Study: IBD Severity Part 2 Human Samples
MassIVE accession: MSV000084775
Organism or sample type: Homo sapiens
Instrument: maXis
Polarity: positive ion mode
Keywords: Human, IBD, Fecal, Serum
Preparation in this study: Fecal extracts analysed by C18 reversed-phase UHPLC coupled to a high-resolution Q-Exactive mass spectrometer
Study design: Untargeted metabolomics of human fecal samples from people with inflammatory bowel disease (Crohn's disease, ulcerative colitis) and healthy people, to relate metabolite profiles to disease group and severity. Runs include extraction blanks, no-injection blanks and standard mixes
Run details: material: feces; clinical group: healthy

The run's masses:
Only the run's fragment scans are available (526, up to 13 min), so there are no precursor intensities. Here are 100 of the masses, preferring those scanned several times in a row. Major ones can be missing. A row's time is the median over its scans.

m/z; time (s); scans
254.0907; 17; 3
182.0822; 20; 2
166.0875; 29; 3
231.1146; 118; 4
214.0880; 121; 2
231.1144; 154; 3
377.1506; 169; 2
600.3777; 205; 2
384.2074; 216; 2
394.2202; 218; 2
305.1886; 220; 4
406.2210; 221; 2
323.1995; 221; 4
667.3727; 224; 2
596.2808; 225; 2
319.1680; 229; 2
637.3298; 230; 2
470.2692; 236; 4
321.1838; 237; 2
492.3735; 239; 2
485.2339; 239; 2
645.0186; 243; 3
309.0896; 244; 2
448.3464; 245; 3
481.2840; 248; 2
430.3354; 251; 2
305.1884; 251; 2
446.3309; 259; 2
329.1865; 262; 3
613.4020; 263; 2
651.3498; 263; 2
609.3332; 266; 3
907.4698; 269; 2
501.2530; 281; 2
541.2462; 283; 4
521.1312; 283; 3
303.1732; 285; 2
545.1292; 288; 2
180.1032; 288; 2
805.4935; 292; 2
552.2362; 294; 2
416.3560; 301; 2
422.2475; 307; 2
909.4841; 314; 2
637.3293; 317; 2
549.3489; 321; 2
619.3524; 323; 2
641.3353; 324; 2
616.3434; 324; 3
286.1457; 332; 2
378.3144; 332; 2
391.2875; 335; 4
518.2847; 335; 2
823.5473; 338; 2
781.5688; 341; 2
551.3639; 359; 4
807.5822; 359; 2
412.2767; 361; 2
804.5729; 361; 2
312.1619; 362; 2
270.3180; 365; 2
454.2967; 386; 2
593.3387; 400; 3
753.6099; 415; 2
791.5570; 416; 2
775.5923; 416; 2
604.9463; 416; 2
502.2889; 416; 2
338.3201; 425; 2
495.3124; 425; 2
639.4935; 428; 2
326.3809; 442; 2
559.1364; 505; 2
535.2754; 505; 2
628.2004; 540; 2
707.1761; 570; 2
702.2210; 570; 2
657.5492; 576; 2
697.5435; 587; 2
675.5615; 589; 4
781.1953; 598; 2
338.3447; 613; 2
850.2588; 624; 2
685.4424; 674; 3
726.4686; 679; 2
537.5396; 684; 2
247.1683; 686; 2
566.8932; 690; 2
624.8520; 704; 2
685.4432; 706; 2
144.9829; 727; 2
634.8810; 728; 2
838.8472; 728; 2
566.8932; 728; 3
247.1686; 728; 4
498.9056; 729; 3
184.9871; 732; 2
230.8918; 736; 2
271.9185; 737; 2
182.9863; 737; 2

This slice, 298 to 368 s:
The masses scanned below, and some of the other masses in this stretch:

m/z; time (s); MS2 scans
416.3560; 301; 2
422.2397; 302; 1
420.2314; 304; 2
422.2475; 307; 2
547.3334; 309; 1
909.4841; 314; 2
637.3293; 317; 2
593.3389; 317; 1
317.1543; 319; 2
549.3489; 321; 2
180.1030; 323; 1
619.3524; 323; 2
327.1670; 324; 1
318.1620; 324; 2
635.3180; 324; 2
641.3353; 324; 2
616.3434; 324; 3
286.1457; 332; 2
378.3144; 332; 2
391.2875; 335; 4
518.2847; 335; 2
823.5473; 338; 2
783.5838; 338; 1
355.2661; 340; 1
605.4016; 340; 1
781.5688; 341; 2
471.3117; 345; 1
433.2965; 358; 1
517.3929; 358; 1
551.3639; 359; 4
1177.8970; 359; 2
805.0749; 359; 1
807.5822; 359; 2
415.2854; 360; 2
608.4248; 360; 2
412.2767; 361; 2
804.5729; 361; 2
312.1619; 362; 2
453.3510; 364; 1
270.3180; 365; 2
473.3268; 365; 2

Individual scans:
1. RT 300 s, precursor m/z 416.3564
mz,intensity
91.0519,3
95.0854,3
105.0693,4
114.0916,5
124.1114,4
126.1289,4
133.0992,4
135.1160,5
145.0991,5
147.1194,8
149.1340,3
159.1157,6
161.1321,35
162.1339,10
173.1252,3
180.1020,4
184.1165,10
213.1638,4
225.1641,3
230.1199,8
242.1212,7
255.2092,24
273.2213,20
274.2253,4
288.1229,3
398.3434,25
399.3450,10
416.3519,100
Tentatively Tomatidine, CC1CCC2(NC1)OC1CC3C4CCC5CC(O)CCC5(C)C4CCC3(C)C1C2C (C27H45NO2, [M+H]+). Class: Steroids and steroid derivatives.
Candidates for C27H45NO2 [M+H]+, with the chance of each: Tomatidine, CC1CCC2(NC1)OC1CC3C4CCC5CC(O)CCC5(C)C4CCC3(C)C1C2C (0.66) | CC1=C(CCC(C)CN)OC2CC3C4CCC5CC(O)CCC5(C)C4CCC3(C)C12 (0.04) | COC1CCC2C(CCC3C2CCC2(C)C3CC3OC4(CCC(C)CN4)C(C)C32)C1 (0.03) | something else (0.27)
Fragment ions: 416.3519 C27H46NO2+ (precursor) | 273.2213 C19H29O+ (loss of C8H17NO) | 255.2092 C19H27+ (loss of C8H19NO2) | 213.1638 C16H21+ | 180.1020 C10H14NO2+ | 161.1321 C12H17+ | 159.1157 C12H15+ | 135.1160 C10H15+ | 124.1114 C8H14N+ | 114.0916 C6H12NO+ | 105.0693 C8H9+ | 95.0854 C7H11+

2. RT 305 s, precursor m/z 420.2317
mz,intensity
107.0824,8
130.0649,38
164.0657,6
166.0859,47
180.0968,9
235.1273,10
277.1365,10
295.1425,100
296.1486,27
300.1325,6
Ion formula probably C25H30N3O3+.
Fragment ions: 300.1325 C16H18N3O3+ (loss of C9H12) | 295.1425 C18H19N2O2+ (loss of C7H11NO) | 166.0859 C9H12NO2+ | 130.0649 C9H8N+

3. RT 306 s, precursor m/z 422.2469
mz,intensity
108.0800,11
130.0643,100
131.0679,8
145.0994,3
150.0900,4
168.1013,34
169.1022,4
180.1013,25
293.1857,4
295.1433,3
C25H32N3O3+; most likely C25H31N3O3 as [M+H]+. No structure assigned.
Fragment ions: 293.1857 C16H25N2O3+ (loss of C9H7N) | 180.1013 C10H14NO2+ | 168.1013 C9H14NO2+ | 130.0643 C9H8N+ | 108.0800 C7H10N+

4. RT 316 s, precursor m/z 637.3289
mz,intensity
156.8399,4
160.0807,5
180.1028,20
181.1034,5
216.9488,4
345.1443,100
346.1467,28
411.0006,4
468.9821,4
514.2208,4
Ion formula probably C34H45N4O8+.
Fragment ions: 514.2208 C31H32NO6+ | 345.1443 C18H21N2O5+

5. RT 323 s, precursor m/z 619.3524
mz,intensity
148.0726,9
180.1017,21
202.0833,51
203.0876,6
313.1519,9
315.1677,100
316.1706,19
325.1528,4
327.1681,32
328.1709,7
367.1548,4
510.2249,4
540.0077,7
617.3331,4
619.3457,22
Likely Stercobilinogen, CCC1C(=O)NC(Cc2[nH]c(Cc3[nH]c(CC4NC(=O)C(C)C4CC)c(C)c3CCC(=O)O)c(CCC(=O)O)c2C)C1C (C33H48N4O6, [M+Na]+).
Candidates for C33H48N4O6 [M+Na]+, with the chance of each: Stercobilinogen, CCC1C(=O)NC(Cc2[nH]c(Cc3[nH]c(CC4NC(=O)C(C)C4CC)c(C)c3CCC(=O)O)c(CCC(=O)O)c2C)C1C (0.70) | something else (0.30)
Fragment ions: 619.3457 C33H48N4NaO6+ (precursor) | 327.1681 C19H23N2O3+ | 313.1519 C16H22N2NaO3+ | 202.0833 C10H13NNaO2+ | 180.1017 C10H14NO2+ | 148.0726 C7H11NNaO+

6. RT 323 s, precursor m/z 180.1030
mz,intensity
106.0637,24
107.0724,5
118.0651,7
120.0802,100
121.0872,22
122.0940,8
C10H14NO2+; most likely C10H13NO2 as [M+H]+. No structure assigned. Class: Pyridines and derivatives.
Fragment ions: 121.0872 C8H11N+• | 120.0802 C8H10N+ (loss of C2H4O2) | 118.0651 C8H8N+ (loss of C2H6O2) | 106.0637 C7H8N+ (loss of C3H6O2)

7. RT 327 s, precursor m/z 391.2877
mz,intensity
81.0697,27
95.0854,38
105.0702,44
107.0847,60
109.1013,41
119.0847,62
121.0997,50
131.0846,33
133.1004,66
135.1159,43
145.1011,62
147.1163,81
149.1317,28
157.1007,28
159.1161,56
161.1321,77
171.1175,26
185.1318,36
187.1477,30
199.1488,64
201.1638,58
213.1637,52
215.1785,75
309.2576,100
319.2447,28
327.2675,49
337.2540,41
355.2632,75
12-Ketolithocholic acid, C24H38O4, [M+H]+, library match (level 2). SMILES CC(CCC(=O)O)C1CCC2C3CCC4CC(O)CCC4(C)C3CC(=O)C12C. Compound class: Lipids and lipid-like molecules > Steroids and steroid derivatives.
Fragment ions: 355.2632 C24H35O2+ (loss of 2 H2O) | 327.2675 C23H35O+ (loss of CH2O2 + H2O) | 309.2576 C23H33+ | 215.1785 C16H23+ (loss of C8H16O4) | 213.1637 C16H21+ (loss of C8H18O4) | 201.1638 C15H21+ (loss of C9H18O4) | 187.1477 C14H19+ | 185.1318 C14H17+ | 161.1321 C12H17+ | 159.1161 C12H15+ | 157.1007 C12H13+ | 149.1317 C11H17+ | 147.1163 C11H15+ | 145.1011 C11H13+ | 135.1159 C10H15+ | 133.1004 C10H13+ | 131.0846 C10H11+ | 121.0997 C9H13+ | 119.0847 C9H11+ | 109.1013 C8H13+ | 107.0847 C8H11+ | 105.0702 C8H9+ | 95.0854 C7H11+

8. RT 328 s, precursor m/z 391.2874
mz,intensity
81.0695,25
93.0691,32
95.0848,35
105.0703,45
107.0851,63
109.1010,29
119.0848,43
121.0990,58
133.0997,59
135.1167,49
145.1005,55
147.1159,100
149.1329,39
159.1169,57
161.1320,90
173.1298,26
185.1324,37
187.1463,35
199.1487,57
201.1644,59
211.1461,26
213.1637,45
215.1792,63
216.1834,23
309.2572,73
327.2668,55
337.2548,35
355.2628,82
C24H38O4, seen as [M+H]+. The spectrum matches 12-Ketolithocholic acid, CC(CCC(=O)O)C1CCC2C3CCC4CC(O)CCC4(C)C3CC(=O)C12C (MSI level 2). (Lipids and lipid-like molecules / Steroids and steroid derivatives).
Fragment ions: 355.2628 C24H35O2+ (loss of 2 H2O) | 327.2668 C23H35O+ (loss of CH2O2 + H2O) | 309.2572 C23H33+ | 215.1792 C16H23+ (loss of C8H16O4) | 213.1637 C16H21+ (loss of C8H18O4) | 187.1463 C14H19+ | 185.1324 C14H17+ | 161.1320 C12H17+ | 159.1169 C12H15+ | 147.1159 C11H15+ | 145.1005 C11H13+ | 135.1167 C10H15+ | 133.0997 C10H13+ | 119.0848 C9H11+ | 109.1010 C8H13+ | 107.0851 C8H11+ | 105.0703 C8H9+ | 95.0848 C7H11+

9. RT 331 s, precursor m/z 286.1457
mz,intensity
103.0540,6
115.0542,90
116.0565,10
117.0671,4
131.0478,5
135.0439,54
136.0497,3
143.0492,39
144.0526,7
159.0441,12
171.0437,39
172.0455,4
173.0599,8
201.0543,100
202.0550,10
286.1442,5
Piperine, C17H19NO3, [M+H]+, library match (level 2). SMILES O=C(C=CC=Cc1ccc2c(c1)OCO2)N1CCCCC1. Compound class: Alkaloids and derivatives.
Fragment ions: 286.1442 C17H20NO3+ (precursor) | 201.0543 C12H9O3+ (*C(=O)C=CC=Cc1ccc2c(c1)OCO2) | 173.0599 C11H9O2+ (*C=CC=Cc1ccc2c(c1)OCO2) | 171.0437 C11H7O2+ (loss of C6H13NO) | 159.0441 C10H7O2+ (loss of C7H13NO) | 143.0492 C10H7O+ (loss of C7H13NO2) | 135.0439 C8H7O2+ (loss of C9H13NO) | 115.0542 C9H7+ (loss of C8H13NO3) | 103.0540 C8H7+ (loss of C9H13NO3)

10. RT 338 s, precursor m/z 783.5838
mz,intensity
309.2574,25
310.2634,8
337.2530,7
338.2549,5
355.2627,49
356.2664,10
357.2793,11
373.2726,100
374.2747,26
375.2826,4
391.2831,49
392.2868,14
[M+H]+ of C48H78O8; a weak lead is CC(CCC(=O)O)C1CCC2C3C(O)CC4CC(OC(=O)CCC(C)C5CCC6C7C(O)CC8CC(O)CCC8(C)C7CC(O)C56C)CCC4(C)C3CCC12C or something close to it. This scan alone may not settle the call.
Candidates for C48H78O8 [M+H]+, with the chance of each: CC(CCC(=O)O)C1CCC2C3C(O)CC4CC(OC(=O)CCC(C)C5CCC6C7C(O)CC8CC(O)CCC8(C)C7CC(O)C56C)CCC4(C)C3CCC12C (0.27) | CC(CCC(=O)OC1CCC2(C)C(C1)CC(O)C1C2CC(O)C2(C)C(C(C)CCC(=O)O)CCC12)C1CCC2C3CCC4CC(O)CCC4(C)C3CC(O)C12C (0.07) | CC(CCC(=O)OC1CCC2(C)C(C1)CC(O)C1C2CC(O)C2(C)C(C(C)CCC(=O)O)CCC12)C1CCC2C3C(O)CC4CC(O)CCC4(C)C3CCC12C (0.05) | something else (0.61)
Fragment ions: 391.2831 C24H39O4+ | 373.2726 C24H37O3+ | 355.2627 C24H35O2+ | 309.2574 C23H33+

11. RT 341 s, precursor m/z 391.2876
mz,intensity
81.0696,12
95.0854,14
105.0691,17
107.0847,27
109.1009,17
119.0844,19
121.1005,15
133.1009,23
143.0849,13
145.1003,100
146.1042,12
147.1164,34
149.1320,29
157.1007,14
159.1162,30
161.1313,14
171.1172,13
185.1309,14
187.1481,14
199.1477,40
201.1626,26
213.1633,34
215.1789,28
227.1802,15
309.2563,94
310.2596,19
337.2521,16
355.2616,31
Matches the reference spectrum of 12-Ketolithocholic acid. Formula C24H38O4, ion [M+H]+, structure CC(CCC(=O)O)C1CCC2C3CCC4CC(O)CCC4(C)C3CC(=O)C12C. (Lipids and lipid-like molecules / Steroids and steroid derivatives).
Fragment ions: 355.2616 C24H35O2+ (loss of 2 H2O) | 337.2521 C24H33O+ (loss of 3 H2O) | 309.2563 C23H33+ | 215.1789 C16H23+ (loss of C8H16O4) | 213.1633 C16H21+ (loss of C8H18O4) | 201.1626 C15H21+ (loss of C9H18O4) | 199.1477 C15H19+ (loss of C9H20O4) | 187.1481 C14H19+ | 185.1309 C14H17+ | 161.1313 C12H17+ | 159.1162 C12H15+ | 157.1007 C12H13+ | 149.1320 C11H17+ | 147.1164 C11H15+ | 145.1003 C11H13+ | 133.1009 C10H13+ | 121.1005 C9H13+ | 119.0844 C9H11+ | 109.1009 C8H13+ | 107.0847 C8H11+ | 105.0691 C8H9+ | 95.0854 C7H11+ | 81.0696 C6H9+

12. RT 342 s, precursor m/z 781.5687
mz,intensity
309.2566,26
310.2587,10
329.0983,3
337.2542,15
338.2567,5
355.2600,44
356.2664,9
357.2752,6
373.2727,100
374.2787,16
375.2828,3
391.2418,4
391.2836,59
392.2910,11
Composition C48H77O8+; not identified further. Class: Steroids and steroid derivatives.
Fragment ions: 392.2910 C24H40O4+• | 391.2836 C24H39O4+ | 391.2418 C30H31+ | 373.2727 C24H37O3+ | 355.2600 C24H35O2+ | 309.2566 C23H33+

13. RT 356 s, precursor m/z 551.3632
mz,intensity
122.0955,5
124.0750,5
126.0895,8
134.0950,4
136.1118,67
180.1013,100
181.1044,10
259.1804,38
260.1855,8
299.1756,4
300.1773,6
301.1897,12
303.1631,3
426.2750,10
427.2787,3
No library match. No formula scored well. Small ions: 136.1118 C9H14N+, 122.0955 C8H12N+.

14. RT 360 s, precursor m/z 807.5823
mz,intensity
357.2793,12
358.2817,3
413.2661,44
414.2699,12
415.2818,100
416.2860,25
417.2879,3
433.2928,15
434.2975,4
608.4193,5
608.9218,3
Composition C48H80NaO8+; not identified further. Class: Steroids and steroid derivatives.
Fragment ions: 433.2928 C26H41O5+

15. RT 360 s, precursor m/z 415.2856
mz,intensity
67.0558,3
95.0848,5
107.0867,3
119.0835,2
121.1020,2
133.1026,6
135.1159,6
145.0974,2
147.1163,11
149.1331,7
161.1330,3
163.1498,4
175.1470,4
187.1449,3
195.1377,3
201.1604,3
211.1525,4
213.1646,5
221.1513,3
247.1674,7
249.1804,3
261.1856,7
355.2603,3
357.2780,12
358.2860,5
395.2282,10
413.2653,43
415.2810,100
Composition C24H40NaO4+; not identified further.

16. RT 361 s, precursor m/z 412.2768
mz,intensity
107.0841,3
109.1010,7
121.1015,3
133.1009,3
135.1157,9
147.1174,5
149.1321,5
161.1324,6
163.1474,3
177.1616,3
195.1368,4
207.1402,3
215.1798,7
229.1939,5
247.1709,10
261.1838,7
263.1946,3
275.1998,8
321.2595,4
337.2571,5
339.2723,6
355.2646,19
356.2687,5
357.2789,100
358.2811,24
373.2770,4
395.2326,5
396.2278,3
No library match. No formula scored well. Small ions: 161.1324 C12H17+, 135.1157 C10H15+, 109.1010 C8H13+.

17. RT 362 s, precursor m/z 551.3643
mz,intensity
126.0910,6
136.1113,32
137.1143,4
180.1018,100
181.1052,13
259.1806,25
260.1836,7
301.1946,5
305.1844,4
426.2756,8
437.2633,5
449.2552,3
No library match. No formula scored well. Small ions: 136.1113 C9H14N+, 126.0910 C7H12NO+.

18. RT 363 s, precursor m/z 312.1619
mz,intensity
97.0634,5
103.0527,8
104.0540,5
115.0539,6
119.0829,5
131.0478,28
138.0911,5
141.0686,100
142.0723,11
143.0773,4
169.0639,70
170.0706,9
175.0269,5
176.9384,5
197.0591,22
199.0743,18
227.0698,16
Composition C19H22NO3+; not identified further. Class: Benzodioxoles.
Fragment ions: 227.0698 C14H11O3+ (loss of C5H11N) | 199.0743 C13H11O2+ (loss of C6H11NO) | 197.0591 C13H9O2+ (loss of C6H13NO) | 169.0639 C12H9O+ (loss of C7H13NO2) | 141.0686 C11H9+ (loss of C8H13NO3) | 138.0911 C8H12NO+ (loss of C11H10O2) | 131.0478 C9H7O+ (loss of C10H15NO2) | 115.0539 C9H7+ (loss of C10H15NO3) | 97.0634 C6H9O+

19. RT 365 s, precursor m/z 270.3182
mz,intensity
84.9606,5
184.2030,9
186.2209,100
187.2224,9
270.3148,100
Composition C18H40N+; not identified further. Class: Organonitrogen compounds.
Fragment ions: 270.3148 C18H40N+ (precursor) | 186.2209 C12H28N+ (loss of C6H12)

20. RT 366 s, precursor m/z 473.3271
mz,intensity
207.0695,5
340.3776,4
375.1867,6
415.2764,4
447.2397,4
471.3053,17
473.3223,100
Ion formula probably C27H46NaO5+. This scan alone may not settle the call.

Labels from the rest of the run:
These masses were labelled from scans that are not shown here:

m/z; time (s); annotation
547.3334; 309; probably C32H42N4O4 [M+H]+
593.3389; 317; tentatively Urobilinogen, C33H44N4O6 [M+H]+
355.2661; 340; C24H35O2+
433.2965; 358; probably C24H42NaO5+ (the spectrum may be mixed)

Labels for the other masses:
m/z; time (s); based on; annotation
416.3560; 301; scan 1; tentatively Tomatidine, C27H45NO2 [M+H]+
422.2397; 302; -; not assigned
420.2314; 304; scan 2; tentatively C25H30N3O3+
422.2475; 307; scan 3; probably C25H31N3O3 [M+H]+
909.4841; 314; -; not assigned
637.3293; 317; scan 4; tentatively C34H45N4O8+
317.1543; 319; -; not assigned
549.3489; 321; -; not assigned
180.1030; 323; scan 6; probably C10H13NO2 [M+H]+
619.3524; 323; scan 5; likely Stercobilinogen, C33H48N4O6 [M+Na]+
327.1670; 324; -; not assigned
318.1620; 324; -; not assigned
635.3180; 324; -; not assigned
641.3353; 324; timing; probably [M+2Na-H]+ of the molecule that gives 619.3524 (likely Stercobilinogen)
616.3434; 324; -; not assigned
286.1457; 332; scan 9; putatively Piperine, C17H19NO3 [M+H]+
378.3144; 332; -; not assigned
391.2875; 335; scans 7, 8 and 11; putatively 12-Ketolithocholic acid, C24H38O4 [M+H]+
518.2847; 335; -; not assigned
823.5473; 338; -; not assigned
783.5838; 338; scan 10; tentatively CC(CCC(=O)O)C1CCC2C3C(O)CC4CC(OC(=O)CCC(C)C5CCC6C7C(O)CC8CC(O)CCC8(C)C7CC(O)C56C)CCC4(C)C3CCC12C or an isomer, C48H78O8 [M+H]+
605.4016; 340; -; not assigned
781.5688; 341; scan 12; C48H77O8+
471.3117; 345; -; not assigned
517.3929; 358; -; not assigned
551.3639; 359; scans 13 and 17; not assigned
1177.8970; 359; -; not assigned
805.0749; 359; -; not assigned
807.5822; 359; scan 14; C48H80NaO8+
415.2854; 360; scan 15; probably C24H40NaO4+
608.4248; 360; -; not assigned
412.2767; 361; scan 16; not assigned
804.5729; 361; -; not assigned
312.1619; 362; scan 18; C19H22NO3+
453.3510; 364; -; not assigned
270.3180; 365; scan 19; C18H40N+
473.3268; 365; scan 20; tentatively C27H46NaO5+

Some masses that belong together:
- At 323 s, 2 masses probably come from one molecule, likely Stercobilinogen (C33H48N4O6): 619.3524 [M+Na]+ and 641.3353 [M+2Na-H]+.